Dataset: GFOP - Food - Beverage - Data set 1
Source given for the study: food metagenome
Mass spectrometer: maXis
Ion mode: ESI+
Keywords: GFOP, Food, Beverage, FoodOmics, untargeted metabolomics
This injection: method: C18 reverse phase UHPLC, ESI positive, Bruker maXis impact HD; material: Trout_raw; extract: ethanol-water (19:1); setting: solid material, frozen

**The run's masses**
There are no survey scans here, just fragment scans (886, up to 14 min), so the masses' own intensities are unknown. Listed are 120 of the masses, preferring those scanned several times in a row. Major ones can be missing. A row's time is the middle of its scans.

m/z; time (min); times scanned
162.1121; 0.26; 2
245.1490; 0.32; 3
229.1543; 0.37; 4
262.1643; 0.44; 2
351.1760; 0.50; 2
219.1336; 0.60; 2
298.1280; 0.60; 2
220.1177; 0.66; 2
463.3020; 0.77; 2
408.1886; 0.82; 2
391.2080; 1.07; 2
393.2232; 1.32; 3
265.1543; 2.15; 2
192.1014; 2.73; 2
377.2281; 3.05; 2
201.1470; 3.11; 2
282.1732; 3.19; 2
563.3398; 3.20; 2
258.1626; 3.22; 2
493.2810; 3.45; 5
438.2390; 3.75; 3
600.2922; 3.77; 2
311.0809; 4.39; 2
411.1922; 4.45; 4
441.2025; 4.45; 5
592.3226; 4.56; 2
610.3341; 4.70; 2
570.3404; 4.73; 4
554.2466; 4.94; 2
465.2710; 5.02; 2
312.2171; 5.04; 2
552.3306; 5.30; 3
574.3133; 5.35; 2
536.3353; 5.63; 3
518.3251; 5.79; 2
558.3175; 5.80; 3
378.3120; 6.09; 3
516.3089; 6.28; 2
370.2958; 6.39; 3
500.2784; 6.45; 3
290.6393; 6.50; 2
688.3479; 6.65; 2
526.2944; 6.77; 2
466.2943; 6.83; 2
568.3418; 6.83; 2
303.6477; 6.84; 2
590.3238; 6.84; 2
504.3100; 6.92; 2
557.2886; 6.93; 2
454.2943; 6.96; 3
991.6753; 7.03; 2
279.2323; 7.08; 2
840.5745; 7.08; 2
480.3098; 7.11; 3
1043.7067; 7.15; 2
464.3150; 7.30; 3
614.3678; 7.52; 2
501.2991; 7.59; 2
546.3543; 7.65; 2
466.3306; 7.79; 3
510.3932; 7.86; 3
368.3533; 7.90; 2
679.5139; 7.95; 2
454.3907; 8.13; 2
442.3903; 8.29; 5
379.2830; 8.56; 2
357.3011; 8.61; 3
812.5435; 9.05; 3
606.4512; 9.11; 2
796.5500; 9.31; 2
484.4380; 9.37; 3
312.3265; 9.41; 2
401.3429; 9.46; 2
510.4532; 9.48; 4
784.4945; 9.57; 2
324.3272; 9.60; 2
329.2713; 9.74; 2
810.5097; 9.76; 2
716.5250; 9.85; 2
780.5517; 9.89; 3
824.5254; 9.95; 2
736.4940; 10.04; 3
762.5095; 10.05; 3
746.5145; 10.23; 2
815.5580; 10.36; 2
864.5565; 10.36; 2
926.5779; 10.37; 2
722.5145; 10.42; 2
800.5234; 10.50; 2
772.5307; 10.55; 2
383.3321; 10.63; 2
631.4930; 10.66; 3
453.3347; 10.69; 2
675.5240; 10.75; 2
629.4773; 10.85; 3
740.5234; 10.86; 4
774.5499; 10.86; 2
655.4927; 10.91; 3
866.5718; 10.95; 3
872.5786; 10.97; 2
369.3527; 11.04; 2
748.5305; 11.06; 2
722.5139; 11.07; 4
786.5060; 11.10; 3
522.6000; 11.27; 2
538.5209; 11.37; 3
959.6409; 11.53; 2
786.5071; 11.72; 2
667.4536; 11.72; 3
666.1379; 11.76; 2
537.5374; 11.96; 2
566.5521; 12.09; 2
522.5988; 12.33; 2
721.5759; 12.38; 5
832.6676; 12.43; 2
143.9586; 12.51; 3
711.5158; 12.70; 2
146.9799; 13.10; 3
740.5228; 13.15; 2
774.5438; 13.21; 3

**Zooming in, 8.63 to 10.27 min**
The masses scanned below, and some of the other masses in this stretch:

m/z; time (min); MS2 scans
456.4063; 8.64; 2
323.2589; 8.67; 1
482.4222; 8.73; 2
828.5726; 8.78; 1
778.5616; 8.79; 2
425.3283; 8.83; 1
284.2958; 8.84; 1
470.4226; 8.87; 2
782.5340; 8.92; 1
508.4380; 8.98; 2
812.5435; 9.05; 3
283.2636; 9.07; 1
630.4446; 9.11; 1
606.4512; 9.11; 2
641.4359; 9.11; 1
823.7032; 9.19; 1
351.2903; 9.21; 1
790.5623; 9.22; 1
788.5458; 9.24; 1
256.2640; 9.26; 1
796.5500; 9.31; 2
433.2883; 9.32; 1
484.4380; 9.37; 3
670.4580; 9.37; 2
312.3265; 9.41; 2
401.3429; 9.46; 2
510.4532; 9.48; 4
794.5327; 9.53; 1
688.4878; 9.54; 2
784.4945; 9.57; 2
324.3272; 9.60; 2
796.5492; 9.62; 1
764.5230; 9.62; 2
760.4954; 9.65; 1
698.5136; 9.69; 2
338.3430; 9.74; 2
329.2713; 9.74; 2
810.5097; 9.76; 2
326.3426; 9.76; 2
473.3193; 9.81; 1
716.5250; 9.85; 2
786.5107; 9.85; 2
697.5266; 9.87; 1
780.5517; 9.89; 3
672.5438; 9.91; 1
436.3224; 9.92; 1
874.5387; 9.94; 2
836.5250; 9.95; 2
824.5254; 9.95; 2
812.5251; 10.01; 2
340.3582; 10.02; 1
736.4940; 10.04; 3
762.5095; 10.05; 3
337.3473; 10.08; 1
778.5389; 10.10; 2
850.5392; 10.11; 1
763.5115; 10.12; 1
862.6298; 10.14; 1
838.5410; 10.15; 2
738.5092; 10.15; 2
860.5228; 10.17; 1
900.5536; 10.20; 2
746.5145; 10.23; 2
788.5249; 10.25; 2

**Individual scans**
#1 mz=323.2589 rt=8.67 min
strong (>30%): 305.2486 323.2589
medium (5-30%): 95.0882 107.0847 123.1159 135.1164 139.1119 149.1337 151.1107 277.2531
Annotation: C20H35O3+; most likely C20H34O3 as [M+H]+. No structure assigned.
Peaks: m/z 107.0847 C8H11+; m/z 123.1159 C9H15+; m/z 135.1164 C10H15+; m/z 139.1119 C9H15O+; m/z 149.1337 C11H17+; m/z 277.2531 C19H33O+; m/z 305.2486 C20H33O2+; m/z 323.2589 precursor
Ranked candidates for C20H34O3 [M+H]+: CCCc1oc(CCCCCCCCCCC(=O)O)c(C)c1C (0.47); CC1=C(CCC(C)CCCC(C)CC(=O)O)C(C)(C)CCC1=O (0.04); not listed (0.49)

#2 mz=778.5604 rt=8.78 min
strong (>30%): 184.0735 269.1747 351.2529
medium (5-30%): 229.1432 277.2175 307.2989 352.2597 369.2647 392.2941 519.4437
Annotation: Likely the lipid PE O-36:2;O3 (C41H80NO10P, [M+H]+).
Peaks: m/z 229.1432 C12H21O4+; m/z 269.1747 C15H25O4+; m/z 277.2175 C18H29O2+; m/z 307.2989 C21H39O+; m/z 351.2529 C21H35O4+; m/z 352.2597 C17H39NO4P+; m/z 369.2647 C21H37O5+; m/z 519.4437 C33H59O4+

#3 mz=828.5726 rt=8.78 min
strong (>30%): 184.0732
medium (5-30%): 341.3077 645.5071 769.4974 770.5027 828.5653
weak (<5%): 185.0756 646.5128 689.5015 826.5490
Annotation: Tentative composition C43H84NNaO10P+. This ion alone may not settle the call.
Peaks: m/z 769.4974 C40H75NaO10P+; m/z 828.5653 precursor

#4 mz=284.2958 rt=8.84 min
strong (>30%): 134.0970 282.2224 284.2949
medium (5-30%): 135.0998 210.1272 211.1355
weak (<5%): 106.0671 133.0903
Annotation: Tentative composition C18H38NO+.

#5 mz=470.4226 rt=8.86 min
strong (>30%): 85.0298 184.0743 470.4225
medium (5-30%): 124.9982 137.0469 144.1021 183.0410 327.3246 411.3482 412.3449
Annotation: acylcarnitine; CAR 21:0; C28H55NO4; [M+H]+.
Peaks: m/z 144.1021 C7H14NO2+; m/z 327.3246 C21H43O2+; m/z 411.3482 C25H47O4+; m/z 412.3449 C24H46NO4+; m/z 470.4225 precursor

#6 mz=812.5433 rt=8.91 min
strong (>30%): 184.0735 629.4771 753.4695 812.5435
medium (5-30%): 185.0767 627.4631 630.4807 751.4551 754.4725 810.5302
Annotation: Tentative composition C42H80NNaO10P+.
Peaks: m/z 753.4695 C39H71NaO10P+; m/z 812.5435 precursor

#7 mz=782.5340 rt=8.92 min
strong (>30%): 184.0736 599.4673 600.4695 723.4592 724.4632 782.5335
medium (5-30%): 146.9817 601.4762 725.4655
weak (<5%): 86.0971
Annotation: Mass differences fit C3H9N to 723.4592. No confident formula. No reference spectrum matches. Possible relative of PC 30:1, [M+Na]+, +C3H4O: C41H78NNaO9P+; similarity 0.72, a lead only.

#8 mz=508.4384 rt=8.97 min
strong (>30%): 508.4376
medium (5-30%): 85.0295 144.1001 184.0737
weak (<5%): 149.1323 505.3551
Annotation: Small ions: 149.1323 C11H17+, 85.0295 C4H5O2+. No confident formula. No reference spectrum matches.

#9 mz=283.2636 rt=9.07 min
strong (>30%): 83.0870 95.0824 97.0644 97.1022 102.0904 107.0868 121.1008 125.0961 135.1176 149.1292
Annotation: Ion formula C18H35O2+; adduct and structure open. A better scan would help confirm this.

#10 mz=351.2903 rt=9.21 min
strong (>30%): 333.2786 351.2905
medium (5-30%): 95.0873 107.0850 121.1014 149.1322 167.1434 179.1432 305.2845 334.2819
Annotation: [M+H]+ of C22H38O3; a weak lead is 3,4-Dimethyl-5-pentyl-2-furanundecanoic acid, CCCCCc1oc(CCCCCCCCCCC(=O)O)c(C)c1C or something close to it.
Peaks: m/z 107.0850 C8H11+; m/z 121.1014 C9H13+; m/z 149.1322 C11H17+; m/z 167.1434 C11H19O+; m/z 179.1432 C12H19O+; m/z 305.2845 C21H37O+; m/z 333.2786 C22H37O2+; m/z 351.2905 precursor
Ranked candidates for C22H38O3 [M+H]+: 3,4-Dimethyl-5-pentyl-2-furanundecanoic acid, CCCCCc1oc(CCCCCCCCCCC(=O)O)c(C)c1C (0.41); 11-(5-hexyl-4-methylfuran-2-yl)undecanoic acid, CCCCCCc1oc(CCCCCCCCCCC(=O)O)cc1C (0.04); not listed (0.55)

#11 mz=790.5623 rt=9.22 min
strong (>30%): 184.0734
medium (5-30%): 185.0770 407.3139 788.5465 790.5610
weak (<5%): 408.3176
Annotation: C42H81NO10P+; most likely C42H80NO10P as [M+H]+. No structure assigned. Class: Glycerophospholipids.
Peaks: m/z 407.3139 C25H43O4+; m/z 790.5610 precursor

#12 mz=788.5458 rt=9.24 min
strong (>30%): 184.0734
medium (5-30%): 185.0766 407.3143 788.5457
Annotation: Likely the lipid PS 36:2 (C42H78NO10P, [M+H]+).
Peaks: m/z 407.3143 C25H43O4+; m/z 788.5457 precursor

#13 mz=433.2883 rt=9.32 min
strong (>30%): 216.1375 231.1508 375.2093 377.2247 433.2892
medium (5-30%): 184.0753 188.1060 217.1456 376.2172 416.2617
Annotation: Mass differences fit NH3 to 416.2617, C4H8 to 377.2247. No confident formula. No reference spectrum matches.

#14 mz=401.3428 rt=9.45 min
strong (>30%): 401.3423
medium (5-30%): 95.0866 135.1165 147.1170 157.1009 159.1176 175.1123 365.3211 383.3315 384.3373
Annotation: C27H45O2+; most likely C27H44O2 as [M+H]+. No structure assigned.
Peaks: m/z 95.0866 C7H11+; m/z 135.1165 C10H15+; m/z 147.1170 C11H15+; m/z 157.1009 C12H13+; m/z 159.1176 C12H15+; m/z 175.1123 C12H15O+; m/z 365.3211 C27H41+; m/z 383.3315 C27H43O+; m/z 401.3423 precursor
Ranked candidates for C27H44O2 [M+H]+: 7-Oxocholesterol, CC(C)CCCC(C)C1CCC2C3C(=O)C=C4CC(O)CCC4(C)C3CCC12C (0.24); alfacalcidol, C=C1C(=CC=C2CCCC3(C)C2CCC3C(C)CCCC(C)C)CC(O)CC1O (0.11); CC(C)CCCC(C)C1CCC2C3CC=C4CC(O)CC(=O)C4(C)C3CCC12C (0.05); C=C1CCC(O)CC1=CC=C1CC(O)CC2(C)C1CCC2C(C)CCCC(C)C (0.04); 5alpha-Cholestane-3,6-dione, CC(C)CCCC(C)C1CCC2C3CC(=O)C4CC(=O)CCC4(C)C3CCC12C (0.04); not listed (0.52)

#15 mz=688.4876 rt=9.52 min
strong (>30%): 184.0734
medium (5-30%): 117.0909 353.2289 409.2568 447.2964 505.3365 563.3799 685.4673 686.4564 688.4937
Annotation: Tentative composition C37H71NO8P+. A better scan would help confirm this.
Peaks: m/z 117.0909 C6H13O2+; m/z 353.2289 C27H29+; m/z 688.4937 precursor

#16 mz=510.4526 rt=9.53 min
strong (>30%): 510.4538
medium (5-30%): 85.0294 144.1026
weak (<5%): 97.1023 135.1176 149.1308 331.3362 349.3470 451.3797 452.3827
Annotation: [M+H]+ of CAR 24:1, C31H59NO4 (rule-based lipid annotation).
Peaks: m/z 85.0294 C4H5O2+; m/z 97.1023 C7H13+; m/z 135.1176 C10H15+; m/z 144.1026 C7H14NO2+; m/z 331.3362 C24H43+; m/z 349.3470 C24H45O+; m/z 451.3797 C28H51O4+; m/z 510.4538 precursor

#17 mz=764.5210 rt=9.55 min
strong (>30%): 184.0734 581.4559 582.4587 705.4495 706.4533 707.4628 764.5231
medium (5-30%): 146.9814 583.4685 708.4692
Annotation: Tentative composition C41H76NNaO8P+.
Peaks: m/z 146.9814 C2H5NaO4P+; m/z 705.4495 C38H67NaO8P+; m/z 707.4628 C38H69NaO8P+; m/z 764.5231 precursor

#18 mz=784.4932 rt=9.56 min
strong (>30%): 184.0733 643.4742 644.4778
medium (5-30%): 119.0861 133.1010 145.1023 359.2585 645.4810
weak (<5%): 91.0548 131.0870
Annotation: Ion formula C45H71NO8P+; adduct and structure open.
Peaks: m/z 91.0548 C7H7+; m/z 119.0861 C9H11+; m/z 133.1010 C10H13+; m/z 145.1023 C11H13+; m/z 359.2585 C23H35O3+; m/z 643.4742 C43H63O4+

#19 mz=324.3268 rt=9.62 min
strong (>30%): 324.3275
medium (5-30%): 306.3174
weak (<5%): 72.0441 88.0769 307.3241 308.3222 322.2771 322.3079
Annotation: C21H42NO+; most likely C21H41NO as [M+H]+. No structure assigned.
Peaks: m/z 72.0441 C3H6NO+; m/z 88.0769 C4H10NO+; m/z 306.3174 C21H40N+; m/z 324.3275 precursor

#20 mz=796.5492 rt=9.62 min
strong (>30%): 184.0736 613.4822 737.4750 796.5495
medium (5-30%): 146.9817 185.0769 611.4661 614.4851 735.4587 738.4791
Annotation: Tentative composition C42H80NNaO9P+.
Peaks: m/z 146.9817 C2H5NaO4P+; m/z 737.4750 C39H71NaO9P+; m/z 796.5495 precursor

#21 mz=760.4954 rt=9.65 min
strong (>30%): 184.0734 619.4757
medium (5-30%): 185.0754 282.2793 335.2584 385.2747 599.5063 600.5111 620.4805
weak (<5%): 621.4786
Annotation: Ion formula C43H71NO8P+; adduct and structure open.
Peaks: m/z 282.2793 C18H36NO+; m/z 335.2584 C21H35O3+; m/z 385.2747 C25H37O3+; m/z 599.5063 C39H67O4+; m/z 619.4757 C41H63O4+

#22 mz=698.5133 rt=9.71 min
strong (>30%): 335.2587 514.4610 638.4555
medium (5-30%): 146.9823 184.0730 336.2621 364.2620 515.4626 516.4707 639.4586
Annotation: Ion formula C39H73NO7P+; adduct and structure open. A better scan would help confirm this.
Peaks: m/z 335.2587 C21H35O3+; m/z 514.4610 C34H60NO2+; m/z 638.4555 C36H65NO6P+

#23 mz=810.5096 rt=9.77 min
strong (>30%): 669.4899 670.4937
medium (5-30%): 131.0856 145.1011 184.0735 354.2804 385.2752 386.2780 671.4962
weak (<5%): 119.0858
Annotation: Ion formula C47H73NO8P+; adduct and structure open.
Peaks: m/z 119.0858 C9H11+; m/z 131.0856 C10H11+; m/z 145.1011 C11H13+; m/z 354.2804 C24H36NO+; m/z 385.2752 C25H37O3+; m/z 669.4899 C45H65O4+

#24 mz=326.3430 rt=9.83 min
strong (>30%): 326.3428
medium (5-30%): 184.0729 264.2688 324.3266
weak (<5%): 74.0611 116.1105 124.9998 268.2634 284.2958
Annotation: Mass differences fit C3H6 to 284.2958. Small ions: 74.0611 C3H8NO+. No confident formula. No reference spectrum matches.

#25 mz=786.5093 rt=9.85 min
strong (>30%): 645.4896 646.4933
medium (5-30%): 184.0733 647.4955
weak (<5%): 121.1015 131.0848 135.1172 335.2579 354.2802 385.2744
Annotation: Ion formula C45H73NO8P+; adduct and structure open.
Peaks: m/z 354.2802 C24H36NO+; m/z 645.4896 C43H65O4+

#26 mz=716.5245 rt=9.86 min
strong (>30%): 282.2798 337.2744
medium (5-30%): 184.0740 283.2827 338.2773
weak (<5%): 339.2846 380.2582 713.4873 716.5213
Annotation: [M+H]+ of C39H74NO8P; a weak lead is CCCCCC=CCC=CCCCCCCCC(=O)OCC(O)COP(=O)(O)OCCNC(=O)CCCCCCCCCCCCCCC or something close to it.
Peaks: m/z 282.2798 C18H36NO+; m/z 337.2744 C21H37O3+; m/z 716.5213 precursor

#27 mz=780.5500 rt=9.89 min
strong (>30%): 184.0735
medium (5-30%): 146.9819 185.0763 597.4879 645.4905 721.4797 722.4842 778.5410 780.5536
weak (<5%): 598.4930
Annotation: Tentative composition C42H80NNaO8P+.
Peaks: m/z 146.9819 C2H5NaO4P+; m/z 721.4797 C39H71NaO8P+; m/z 780.5536 precursor

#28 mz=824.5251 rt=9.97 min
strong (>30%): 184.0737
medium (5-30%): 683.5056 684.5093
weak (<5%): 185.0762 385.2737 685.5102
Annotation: Precursor ion composition C48H75NO8P+; no structure assigned.
Peaks: m/z 683.5056 C46H67O4+

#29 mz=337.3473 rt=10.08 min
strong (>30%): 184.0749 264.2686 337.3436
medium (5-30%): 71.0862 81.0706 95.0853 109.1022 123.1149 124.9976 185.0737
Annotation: Small ions: 109.1022 C8H13+, 95.0853 C7H11+, 81.0706 C6H9+, 71.0862 C5H11+. No confident formula. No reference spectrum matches.

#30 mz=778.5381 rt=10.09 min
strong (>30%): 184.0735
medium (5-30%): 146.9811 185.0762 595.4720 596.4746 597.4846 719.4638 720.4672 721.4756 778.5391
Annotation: Lipid PC 36:6 (C44H76NO8P, [M+H]+); chains and positions are not fixed.
Peaks: m/z 719.4638 C41H68O8P+; m/z 778.5391 precursor

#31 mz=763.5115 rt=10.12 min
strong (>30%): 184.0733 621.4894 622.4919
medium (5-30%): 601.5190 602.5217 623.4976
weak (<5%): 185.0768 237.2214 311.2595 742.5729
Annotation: Tentative composition C43H73NO8P+. Class: Glycerophospholipids. The selected precursor is its M+1 isotope peak.

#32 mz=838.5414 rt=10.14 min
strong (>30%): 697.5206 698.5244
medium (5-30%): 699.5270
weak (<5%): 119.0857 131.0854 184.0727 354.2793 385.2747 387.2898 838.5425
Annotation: PE 44:11, C49H76NO8P, [M+H]+; phosphatidylethanolamine by its class-specific fragments.
Peaks: m/z 697.5206 C47H69O4+; m/z 838.5425 precursor

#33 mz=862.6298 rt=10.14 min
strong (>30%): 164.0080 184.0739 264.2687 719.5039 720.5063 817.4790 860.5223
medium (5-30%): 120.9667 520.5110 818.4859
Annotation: PC 42:6, C50H88NO8P, [M+H]+; phosphatidylcholine by its class-specific fragments. Sum composition; the individual chains are not resolved.
Peaks: m/z 264.2687 C18H34N+; m/z 520.5110 C34H66NO2+; m/z 719.5039 C42H72O7P+

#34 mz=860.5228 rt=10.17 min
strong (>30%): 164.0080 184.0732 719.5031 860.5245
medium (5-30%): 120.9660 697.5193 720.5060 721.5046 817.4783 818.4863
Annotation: Appears at about the same time as scan 32, and the two masses fit one molecule, C49H76NO8P, as [M+H]+ there and [M+Na]+ here. So this ion is probably C49H76NNaO8P+.
Peaks: m/z 164.0080 C2H8NNaO4P+; m/z 817.4783 C47H71NaO8P+; m/z 818.4863 C47H72NaO8P+•; m/z 860.5245 precursor

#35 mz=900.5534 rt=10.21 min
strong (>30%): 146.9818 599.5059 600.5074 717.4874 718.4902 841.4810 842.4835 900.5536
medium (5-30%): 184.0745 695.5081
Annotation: Likely the lipid PC 44:12 (C52H80NO8P, [M+Na]+). A better scan would help confirm this.
Peaks: m/z 146.9818 C2H5NaO4P+; m/z 841.4810 C49H71NaO8P+; m/z 842.4835 C49H72NaO8P+•; m/z 900.5536 precursor

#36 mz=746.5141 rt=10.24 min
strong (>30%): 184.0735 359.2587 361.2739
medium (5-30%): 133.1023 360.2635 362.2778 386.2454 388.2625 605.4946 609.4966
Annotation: Ion formula C43H73NO7P+; adduct and structure open.
Peaks: m/z 133.1023 C10H13+; m/z 359.2587 C23H35O3+; m/z 361.2739 C23H37O3+; m/z 386.2454 C20H37NO4P+; m/z 605.4946 C41H65O3+

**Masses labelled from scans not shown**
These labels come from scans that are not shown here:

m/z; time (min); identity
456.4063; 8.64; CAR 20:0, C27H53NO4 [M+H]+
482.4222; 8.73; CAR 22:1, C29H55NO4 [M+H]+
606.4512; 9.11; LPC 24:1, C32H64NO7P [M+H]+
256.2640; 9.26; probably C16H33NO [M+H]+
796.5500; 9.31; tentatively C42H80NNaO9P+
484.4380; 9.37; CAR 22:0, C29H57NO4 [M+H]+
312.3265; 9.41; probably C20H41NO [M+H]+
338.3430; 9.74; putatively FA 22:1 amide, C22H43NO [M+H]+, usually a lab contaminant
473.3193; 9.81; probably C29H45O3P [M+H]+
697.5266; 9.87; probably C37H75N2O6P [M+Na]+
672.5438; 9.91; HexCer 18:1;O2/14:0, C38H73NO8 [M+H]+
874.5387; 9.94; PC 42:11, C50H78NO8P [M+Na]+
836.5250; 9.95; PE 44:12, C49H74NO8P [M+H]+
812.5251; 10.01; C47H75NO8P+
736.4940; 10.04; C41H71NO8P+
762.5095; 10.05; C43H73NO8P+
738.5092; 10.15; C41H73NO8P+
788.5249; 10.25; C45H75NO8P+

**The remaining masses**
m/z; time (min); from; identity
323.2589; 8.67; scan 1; probably C20H34O3 [M+H]+
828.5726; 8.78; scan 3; tentatively C43H84NNaO10P+
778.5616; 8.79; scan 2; likely PE O-36:2;O3, C41H80NO10P [M+H]+
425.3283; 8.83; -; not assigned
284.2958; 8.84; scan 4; tentatively C18H38NO+
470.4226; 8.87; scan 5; CAR 21:0, C28H55NO4 [M+H]+
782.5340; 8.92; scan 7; not assigned
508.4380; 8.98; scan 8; not assigned
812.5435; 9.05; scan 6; tentatively C42H80NNaO10P+
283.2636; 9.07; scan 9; probably C18H35O2+
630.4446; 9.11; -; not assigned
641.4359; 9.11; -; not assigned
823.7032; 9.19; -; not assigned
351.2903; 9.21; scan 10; tentatively 3,4-Dimethyl-5-pentyl-2-furanundecanoic acid or an isomer, C22H38O3 [M+H]+
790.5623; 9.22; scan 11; probably C42H80NO10P [M+H]+
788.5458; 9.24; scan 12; likely PS 36:2, C42H78NO10P [M+H]+
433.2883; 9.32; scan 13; not assigned
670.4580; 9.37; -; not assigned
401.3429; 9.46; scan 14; probably C27H44O2 [M+H]+
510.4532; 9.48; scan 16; CAR 24:1, C31H59NO4 [M+H]+
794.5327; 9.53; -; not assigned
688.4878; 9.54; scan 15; tentatively C37H71NO8P+
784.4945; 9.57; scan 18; C45H71NO8P+
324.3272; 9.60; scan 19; probably C21H41NO [M+H]+
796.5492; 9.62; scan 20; tentatively C42H80NNaO9P+
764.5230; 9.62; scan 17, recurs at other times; tentatively C41H76NNaO8P+ (perhaps background, or a peak's tail)
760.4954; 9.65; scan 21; C43H71NO8P+
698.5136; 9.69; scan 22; probably C39H73NO7P+
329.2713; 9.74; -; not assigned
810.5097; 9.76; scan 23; C47H73NO8P+
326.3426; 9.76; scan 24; not assigned
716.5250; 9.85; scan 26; tentatively CCCCCC=CCC=CCCCCCCCC(=O)OCC(O)COP(=O)(O)OCCNC(=O)CCCCCCCCCCCCCCC or an isomer, C39H74NO8P [M+H]+
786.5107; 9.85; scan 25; C45H73NO8P+
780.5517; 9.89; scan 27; tentatively C42H80NNaO8P+
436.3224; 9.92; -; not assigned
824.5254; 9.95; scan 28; C48H75NO8P+
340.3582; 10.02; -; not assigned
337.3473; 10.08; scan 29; not assigned
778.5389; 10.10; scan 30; PC 36:6, C44H76NO8P [M+H]+
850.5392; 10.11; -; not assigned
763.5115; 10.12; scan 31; perhaps an isotope peak of C43H73NO8P+
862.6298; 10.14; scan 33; PC 42:6, C50H88NO8P [M+H]+
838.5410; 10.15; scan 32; PE 44:11, C49H76NO8P [M+H]+
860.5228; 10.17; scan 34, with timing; probably [M+Na]+ of the molecule that gives 838.5410 (PE 44:11)
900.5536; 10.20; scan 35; likely PC 44:12, C52H80NO8P [M+Na]+
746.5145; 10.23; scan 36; C43H73NO7P+

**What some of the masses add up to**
- At 10.15 min, 2 masses probably come from one molecule, PE 44:11 (C49H76NO8P): 838.5410 [M+H]+ and 860.5228 [M+Na]+.